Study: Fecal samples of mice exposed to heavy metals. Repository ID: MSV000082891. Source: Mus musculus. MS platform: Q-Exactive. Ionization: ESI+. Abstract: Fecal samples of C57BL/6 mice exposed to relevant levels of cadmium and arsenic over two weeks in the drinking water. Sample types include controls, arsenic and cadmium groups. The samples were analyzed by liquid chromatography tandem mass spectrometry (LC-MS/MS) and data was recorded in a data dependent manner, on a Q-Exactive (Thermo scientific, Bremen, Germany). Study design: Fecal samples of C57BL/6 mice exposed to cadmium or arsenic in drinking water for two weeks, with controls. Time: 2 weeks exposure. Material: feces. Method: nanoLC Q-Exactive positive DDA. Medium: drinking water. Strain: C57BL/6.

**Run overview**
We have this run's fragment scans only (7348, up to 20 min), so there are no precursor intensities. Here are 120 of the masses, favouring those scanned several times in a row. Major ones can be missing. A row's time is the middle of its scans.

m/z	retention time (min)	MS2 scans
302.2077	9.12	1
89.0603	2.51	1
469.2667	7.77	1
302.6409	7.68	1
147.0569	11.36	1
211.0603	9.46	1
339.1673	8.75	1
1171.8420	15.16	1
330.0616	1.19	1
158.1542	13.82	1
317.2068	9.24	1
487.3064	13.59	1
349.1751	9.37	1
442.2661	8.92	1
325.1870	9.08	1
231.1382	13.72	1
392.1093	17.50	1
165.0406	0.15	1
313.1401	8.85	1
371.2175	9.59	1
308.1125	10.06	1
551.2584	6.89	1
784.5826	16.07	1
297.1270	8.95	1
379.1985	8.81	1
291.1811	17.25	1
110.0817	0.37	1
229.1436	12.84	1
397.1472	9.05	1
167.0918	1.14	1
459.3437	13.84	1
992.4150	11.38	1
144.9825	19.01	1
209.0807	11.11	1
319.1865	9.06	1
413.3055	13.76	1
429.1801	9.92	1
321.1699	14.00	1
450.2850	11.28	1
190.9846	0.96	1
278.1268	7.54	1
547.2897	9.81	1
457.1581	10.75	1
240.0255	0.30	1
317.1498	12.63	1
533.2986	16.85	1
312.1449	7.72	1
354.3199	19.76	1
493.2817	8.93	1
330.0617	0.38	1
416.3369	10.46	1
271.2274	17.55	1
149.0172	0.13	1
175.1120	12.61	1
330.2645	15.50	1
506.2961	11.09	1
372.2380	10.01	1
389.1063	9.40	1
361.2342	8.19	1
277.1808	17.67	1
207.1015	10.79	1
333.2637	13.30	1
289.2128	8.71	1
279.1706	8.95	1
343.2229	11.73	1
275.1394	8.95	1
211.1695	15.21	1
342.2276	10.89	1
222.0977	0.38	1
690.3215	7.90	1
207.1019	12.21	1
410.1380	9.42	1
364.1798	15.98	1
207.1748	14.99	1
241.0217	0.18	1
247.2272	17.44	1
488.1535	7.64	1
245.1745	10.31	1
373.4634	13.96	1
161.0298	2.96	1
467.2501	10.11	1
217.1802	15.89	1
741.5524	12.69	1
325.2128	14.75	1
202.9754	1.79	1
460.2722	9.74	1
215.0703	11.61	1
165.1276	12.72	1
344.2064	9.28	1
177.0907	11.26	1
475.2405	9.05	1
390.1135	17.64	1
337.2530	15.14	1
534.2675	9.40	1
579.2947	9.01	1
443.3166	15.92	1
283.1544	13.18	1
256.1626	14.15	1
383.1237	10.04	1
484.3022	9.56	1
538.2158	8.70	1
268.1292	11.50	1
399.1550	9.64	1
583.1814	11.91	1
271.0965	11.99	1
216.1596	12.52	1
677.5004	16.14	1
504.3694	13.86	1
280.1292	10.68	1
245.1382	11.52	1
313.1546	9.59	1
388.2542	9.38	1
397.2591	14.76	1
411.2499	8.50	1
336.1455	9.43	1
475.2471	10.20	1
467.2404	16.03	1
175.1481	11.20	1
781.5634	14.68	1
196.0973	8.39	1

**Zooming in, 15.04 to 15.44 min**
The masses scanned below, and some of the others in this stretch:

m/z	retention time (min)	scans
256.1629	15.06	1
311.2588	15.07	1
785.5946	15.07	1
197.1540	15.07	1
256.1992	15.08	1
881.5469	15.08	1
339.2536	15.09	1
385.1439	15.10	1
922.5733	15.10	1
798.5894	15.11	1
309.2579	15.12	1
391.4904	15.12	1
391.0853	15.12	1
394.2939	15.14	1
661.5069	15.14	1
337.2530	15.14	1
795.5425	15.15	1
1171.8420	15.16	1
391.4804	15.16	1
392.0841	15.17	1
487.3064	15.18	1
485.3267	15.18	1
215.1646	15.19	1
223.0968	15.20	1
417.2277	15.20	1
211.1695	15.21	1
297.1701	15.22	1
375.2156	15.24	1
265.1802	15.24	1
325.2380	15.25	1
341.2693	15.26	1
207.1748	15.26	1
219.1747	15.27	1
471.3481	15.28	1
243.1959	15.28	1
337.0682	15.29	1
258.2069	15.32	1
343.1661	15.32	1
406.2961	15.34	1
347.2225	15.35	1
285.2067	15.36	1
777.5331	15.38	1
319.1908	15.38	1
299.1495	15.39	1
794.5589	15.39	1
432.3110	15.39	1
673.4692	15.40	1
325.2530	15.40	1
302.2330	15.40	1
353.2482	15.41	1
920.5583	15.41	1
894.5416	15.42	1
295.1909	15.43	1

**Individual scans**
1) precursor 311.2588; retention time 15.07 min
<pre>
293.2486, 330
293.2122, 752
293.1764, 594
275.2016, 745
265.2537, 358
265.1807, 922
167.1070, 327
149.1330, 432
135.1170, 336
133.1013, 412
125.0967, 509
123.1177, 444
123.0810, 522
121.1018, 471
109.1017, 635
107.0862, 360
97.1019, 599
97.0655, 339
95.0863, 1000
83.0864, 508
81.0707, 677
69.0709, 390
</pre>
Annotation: Assigned product ions: 95.0863 C7H11+, 81.0707 C6H9+. Composition C19H35O3+; not identified further.

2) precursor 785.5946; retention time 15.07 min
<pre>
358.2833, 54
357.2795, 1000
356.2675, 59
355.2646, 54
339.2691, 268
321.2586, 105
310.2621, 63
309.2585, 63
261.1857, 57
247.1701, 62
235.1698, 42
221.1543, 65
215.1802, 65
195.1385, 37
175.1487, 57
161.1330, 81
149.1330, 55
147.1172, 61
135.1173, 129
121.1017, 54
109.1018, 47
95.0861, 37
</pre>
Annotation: Fragment formulas: 357.2795 C24H37O2+, 339.2691 C24H35O+, 321.2586 C24H33+, 215.1802 C16H23+, 161.1330 C12H17+, 135.1173 C10H15+. Composition C48H81O8+; not identified further. Class: Steroids and steroid derivatives.

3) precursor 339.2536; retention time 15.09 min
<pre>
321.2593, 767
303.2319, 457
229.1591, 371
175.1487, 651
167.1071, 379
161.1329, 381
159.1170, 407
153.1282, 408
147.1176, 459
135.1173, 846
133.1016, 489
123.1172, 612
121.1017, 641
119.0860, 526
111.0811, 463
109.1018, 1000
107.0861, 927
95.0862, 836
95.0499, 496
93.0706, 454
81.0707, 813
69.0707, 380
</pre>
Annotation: Assigned product ions: 135.1173 C10H15+, 109.1018 C8H13+, 107.0861 C8H11+, 95.0862 C7H11+. C20H35O4+; most likely C20H34O4 as [M+H]+. No structure assigned.

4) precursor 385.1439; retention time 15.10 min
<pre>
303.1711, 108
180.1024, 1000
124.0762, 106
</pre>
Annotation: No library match. Ranked ion formulas (unconfirmed): C17H25N2O6S+, score 0.41.

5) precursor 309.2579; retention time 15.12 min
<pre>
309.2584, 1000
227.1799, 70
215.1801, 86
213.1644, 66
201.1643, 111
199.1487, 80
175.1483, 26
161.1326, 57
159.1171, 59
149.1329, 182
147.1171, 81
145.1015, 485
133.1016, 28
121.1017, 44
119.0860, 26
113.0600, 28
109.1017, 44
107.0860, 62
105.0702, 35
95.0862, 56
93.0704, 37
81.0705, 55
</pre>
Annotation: Composition C23H33+; not identified further. Possibly formed in the source.

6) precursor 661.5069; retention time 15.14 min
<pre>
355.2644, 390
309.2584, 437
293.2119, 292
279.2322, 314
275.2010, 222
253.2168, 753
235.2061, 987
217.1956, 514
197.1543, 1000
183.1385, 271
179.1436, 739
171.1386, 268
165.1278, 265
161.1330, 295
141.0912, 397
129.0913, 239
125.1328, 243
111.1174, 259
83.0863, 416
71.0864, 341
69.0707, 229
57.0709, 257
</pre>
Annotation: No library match. Ranked ion formulas (unconfirmed): C40H69O7+, score 0.53. The first would be C40H68O7 as [M+H]+. If C40H69O7+: assigned product ions: 253.2168 C16H29O2+, 235.2061 C16H27O+, 197.1543 C12H21O2+, 179.1436 C12H19O+.

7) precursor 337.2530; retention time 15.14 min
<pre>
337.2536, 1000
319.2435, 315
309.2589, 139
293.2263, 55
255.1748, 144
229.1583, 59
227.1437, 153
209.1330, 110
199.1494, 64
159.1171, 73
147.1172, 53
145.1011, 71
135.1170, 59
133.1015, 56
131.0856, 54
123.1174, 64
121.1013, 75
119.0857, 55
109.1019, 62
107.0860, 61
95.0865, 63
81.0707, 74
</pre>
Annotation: Assigned product ions: 319.2435 C24H31+, 309.2589 C23H33+, 255.1748 C18H23O+, 227.1437 C16H19O+. Composition C24H33O+; not identified further. Possibly formed in the source.

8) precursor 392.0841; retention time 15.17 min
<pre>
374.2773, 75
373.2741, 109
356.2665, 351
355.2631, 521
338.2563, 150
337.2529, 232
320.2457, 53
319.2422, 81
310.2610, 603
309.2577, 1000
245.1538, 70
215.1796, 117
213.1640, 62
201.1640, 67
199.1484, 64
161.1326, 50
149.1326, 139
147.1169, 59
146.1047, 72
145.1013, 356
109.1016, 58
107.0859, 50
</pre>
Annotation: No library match. No confident formula. Small ions: 149.1326 C11H17+, 147.1169 C11H15+, 145.1013 C11H13+, 109.1016 C8H13+, 107.0859 C8H11+.

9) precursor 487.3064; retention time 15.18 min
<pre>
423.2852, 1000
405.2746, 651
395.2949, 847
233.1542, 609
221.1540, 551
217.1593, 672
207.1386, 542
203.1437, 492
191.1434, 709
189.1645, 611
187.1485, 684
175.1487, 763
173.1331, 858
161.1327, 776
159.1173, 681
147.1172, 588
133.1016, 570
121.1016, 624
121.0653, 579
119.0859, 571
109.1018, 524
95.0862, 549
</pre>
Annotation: Fragments: 395.2949 C27H39O2+, 173.1331 C13H17+, 161.1327 C12H17+. C29H43O6+; most likely C29H42O6 as [M+H]+. No structure assigned.

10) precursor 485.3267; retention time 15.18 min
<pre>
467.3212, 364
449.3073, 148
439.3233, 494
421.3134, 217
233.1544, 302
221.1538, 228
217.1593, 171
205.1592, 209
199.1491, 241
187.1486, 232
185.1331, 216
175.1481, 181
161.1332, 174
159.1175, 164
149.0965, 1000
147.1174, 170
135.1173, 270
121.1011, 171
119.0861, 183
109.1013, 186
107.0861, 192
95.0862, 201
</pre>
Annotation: Fragments: 439.3233 C29H43O3+, 233.1544 C15H21O2+, 149.0965 C10H13O+, 135.1173 C10H15+. C30H45O5+; most likely C30H44O5 as [M+H]+. No structure assigned. Class: Prenol lipids.

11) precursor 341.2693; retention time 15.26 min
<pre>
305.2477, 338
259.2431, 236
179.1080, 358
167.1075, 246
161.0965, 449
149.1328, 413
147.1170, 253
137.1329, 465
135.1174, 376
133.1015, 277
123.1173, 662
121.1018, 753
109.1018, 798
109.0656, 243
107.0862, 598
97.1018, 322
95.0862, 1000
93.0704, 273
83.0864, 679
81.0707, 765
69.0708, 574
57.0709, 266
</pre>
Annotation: Fragment formulas: 109.1018 C8H13+, 95.0862 C7H11+, 81.0707 C6H9+. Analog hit: FA 18:2;O | [M+H]+ | delta +44.0262 | +C2H4O. That gives C20H36O4 ([M+H]+). Treat the relationship as a lead only.

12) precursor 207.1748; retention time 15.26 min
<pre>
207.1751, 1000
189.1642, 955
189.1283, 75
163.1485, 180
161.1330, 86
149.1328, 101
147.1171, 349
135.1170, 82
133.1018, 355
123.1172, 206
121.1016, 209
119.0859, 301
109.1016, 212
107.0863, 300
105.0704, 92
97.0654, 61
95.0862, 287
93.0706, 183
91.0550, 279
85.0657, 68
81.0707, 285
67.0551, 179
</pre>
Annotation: Peaks explained: 189.1642 C14H21+, 133.1018 C10H13+. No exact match. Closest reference: b-Caryophyllene oxide, C=C1CCC2OC2(C)CCC2C1CC2(C)C ([M+H]+ 221.1900), shifted by -14.0157 (-CH2). Formula C14H22O, [M+H]+. Most simply one CH2 fewer (demethylated form or lower homolog), position undetermined. The link is tentative.

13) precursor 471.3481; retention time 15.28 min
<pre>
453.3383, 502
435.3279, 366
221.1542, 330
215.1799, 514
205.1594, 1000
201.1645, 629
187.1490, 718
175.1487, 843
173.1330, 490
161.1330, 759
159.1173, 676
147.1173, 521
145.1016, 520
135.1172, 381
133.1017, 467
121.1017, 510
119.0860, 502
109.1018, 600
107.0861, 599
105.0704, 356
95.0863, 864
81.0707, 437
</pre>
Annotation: Assigned ions: 205.1594 C14H21O+, 95.0863 C7H11+. C30H47O4+; most likely C30H46O4 as [M+H]+. No structure assigned. Class: Prenol lipids.
Possible structures for C30H46O4 [M+H]+ (probability):
C=C(C)C1CCC2(C(=O)O)CCC3(C)C(CCC4C5(C)CCC(=O)C(C)(C)C5C(O)CC43C)C12, p=0.09
Gypsogenin, CC1(C)CCC2(C(=O)O)CCC3(C)C(=CCC4C5(C)CCC(O)C(C)(C=O)C5CCC43C)C2C1, p=0.07
not listed, p=0.84

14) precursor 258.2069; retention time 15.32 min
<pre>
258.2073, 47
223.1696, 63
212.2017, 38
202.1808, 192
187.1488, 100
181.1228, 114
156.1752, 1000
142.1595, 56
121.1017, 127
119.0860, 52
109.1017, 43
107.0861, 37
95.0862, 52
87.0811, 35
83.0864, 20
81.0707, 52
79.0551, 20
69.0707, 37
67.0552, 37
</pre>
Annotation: Assigned ions: 202.1808 C11H24NO2+, 181.1228 C11H17O2+, 156.1752 C10H22N+, 121.1017 C9H13+. C14H28NO3+; most likely C14H27NO3 as [M+H]+. No structure assigned.
Possible structures for C14H27NO3 [M+H]+ (probability):
CCCCCCCCCC(NC(=O)CC)C(=O)O (in silico), p=0.13
not listed, p=0.87

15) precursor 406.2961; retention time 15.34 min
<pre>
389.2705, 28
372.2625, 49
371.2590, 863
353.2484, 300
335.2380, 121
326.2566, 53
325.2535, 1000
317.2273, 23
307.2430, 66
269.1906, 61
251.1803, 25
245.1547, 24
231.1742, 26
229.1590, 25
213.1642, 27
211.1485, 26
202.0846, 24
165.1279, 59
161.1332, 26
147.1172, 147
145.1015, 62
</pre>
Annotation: Assigned product ions: 371.2590 C24H35O3+, 353.2484 C24H33O2+, 325.2535 C23H33O+. Composition C24H40NO4+; not identified further. Class: Steroids and steroid derivatives.

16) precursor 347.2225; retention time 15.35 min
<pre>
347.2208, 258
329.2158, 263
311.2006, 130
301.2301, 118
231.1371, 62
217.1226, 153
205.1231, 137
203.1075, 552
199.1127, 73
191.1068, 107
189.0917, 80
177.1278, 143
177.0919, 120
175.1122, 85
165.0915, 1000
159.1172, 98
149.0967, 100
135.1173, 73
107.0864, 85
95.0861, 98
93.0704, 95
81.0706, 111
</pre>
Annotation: Fragment formulas: 217.1226 C14H17O2+, 203.1075 C13H15O2+, 177.1278 C12H17O+, 165.0915 C10H13O2+. C21H31O4+; most likely C21H30O4 as [M+H]+. No structure assigned.
Possible structures for C21H30O4 [M+H]+ (probability):
Cc1c(C)c2c(c(C)c1O)C=CC(C)(CCCC(C)CCC(=O)O)O2 (in silico), p=0.13
not listed, p=0.87

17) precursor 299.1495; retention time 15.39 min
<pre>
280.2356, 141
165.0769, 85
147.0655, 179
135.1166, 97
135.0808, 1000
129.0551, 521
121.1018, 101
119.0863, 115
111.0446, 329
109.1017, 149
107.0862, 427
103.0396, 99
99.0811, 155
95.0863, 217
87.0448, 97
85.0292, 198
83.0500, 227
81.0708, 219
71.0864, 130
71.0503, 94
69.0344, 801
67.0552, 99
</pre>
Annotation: Composition C15H23O6+; not identified further. This ion alone may not settle the call.

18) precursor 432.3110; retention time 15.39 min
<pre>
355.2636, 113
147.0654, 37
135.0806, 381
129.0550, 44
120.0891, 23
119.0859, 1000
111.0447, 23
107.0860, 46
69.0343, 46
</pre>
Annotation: Fragment formulas: 355.2636 C24H35O2+, 135.0806 C9H11O+, 119.0859 C9H11+, 69.0343 C4H5O+. Composition C26H42NO4+; not identified further. Class: Steroids and steroid derivatives.

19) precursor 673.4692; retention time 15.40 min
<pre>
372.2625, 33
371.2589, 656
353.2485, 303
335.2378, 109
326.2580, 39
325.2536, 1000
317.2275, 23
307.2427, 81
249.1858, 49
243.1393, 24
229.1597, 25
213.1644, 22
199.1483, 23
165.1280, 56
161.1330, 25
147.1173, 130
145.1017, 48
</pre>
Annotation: Assigned ions: 371.2589 C24H35O3+, 353.2485 C24H33O2+, 325.2536 C23H33O+. Tentative composition C40H65O8+.

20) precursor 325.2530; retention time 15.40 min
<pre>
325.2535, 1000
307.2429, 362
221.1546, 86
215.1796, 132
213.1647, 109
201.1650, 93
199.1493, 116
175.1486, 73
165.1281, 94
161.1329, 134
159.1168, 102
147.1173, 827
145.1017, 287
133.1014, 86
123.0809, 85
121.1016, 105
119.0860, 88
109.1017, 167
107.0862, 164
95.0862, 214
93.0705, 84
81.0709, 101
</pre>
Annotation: Assigned product ions: 307.2429 C23H31+, 147.1173 C11H15+, 145.1017 C11H13+. Composition C23H33O+; not identified further.

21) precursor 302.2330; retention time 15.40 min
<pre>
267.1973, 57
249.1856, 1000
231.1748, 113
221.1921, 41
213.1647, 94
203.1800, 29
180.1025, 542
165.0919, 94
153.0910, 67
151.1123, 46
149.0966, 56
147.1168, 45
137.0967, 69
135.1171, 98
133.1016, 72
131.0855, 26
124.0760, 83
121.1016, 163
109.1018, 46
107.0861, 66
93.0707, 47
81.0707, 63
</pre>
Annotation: Fragment formulas: 249.1856 C16H25O2+, 231.1748 C16H23O+, 213.1647 C16H21+, 165.0919 C10H13O2+, 135.1171 C10H15+, 121.1016 C9H13+. C16H32NO4+; most likely C16H28O4 as [M+NH4]+. No structure assigned.

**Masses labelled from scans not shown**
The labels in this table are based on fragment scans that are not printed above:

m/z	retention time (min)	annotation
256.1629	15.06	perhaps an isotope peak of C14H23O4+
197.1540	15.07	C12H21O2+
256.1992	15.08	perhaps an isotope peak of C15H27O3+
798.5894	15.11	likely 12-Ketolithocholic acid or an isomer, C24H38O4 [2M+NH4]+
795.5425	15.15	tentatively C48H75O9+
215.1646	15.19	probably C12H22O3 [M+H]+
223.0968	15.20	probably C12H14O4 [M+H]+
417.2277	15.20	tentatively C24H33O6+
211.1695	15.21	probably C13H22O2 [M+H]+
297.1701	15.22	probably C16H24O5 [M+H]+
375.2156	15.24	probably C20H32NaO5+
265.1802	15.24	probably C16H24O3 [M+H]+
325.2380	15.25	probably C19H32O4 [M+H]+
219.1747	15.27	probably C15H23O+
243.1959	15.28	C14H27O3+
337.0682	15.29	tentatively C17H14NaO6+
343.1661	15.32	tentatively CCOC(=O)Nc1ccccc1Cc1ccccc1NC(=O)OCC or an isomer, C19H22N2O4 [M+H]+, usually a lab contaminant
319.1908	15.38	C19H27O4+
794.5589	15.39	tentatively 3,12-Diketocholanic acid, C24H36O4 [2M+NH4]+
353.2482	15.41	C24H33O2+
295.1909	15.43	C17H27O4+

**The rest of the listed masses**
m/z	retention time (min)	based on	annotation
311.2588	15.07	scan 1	C19H35O3+
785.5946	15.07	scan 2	C48H81O8+
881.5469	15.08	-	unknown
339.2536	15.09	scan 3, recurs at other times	probably C20H34O4 [M+H]+ (perhaps background, or a peak's tail)
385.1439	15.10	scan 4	unknown
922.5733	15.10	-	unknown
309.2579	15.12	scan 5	probably C23H33+
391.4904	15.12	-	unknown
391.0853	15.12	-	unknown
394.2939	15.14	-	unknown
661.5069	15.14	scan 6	unknown
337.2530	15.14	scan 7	C24H33O+
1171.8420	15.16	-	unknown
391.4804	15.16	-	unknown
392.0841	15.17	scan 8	unknown
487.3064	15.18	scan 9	probably C29H42O6 [M+H]+
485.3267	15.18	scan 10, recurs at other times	probably C30H44O5 [M+H]+ (perhaps background, or a peak's tail)
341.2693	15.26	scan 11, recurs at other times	probably C20H36O4 [M+H]+ (perhaps background, or a peak's tail)
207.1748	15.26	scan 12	probably C14H22O [M+H]+
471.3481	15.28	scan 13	probably C30H46O4 [M+H]+
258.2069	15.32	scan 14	probably C14H27NO3 [M+H]+
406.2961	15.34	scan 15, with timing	probably [M+NH4]+ of the molecule that gives 794.5589 (tentatively 3,12-Diketocholanic acid)
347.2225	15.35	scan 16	probably C21H30O4 [M+H]+
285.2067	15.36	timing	probably [M+H]+ of the molecule that gives 302.2330 (C16H28O4)
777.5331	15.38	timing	probably [2M+H]+ of the molecule that gives 794.5589 (tentatively 3,12-Diketocholanic acid)
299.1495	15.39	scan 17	probably C15H23O6+
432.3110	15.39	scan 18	C26H42NO4+
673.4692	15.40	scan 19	tentatively C40H65O8+
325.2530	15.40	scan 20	C23H33O+
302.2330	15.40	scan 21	probably C16H28O4 [M+NH4]+
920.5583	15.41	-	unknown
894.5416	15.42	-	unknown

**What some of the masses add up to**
- At 15.39 min, 3 masses probably come from one molecule, tentatively 3,12-Diketocholanic acid (C24H36O4): 794.5589 [2M+NH4]+, 406.2961 [M+NH4]+ and 777.5331 [2M+H]+.
- At 15.40 min, 2 masses probably come from one molecule, C16H28O4: 302.2330 [M+NH4]+ and 285.2067 [M+H]+.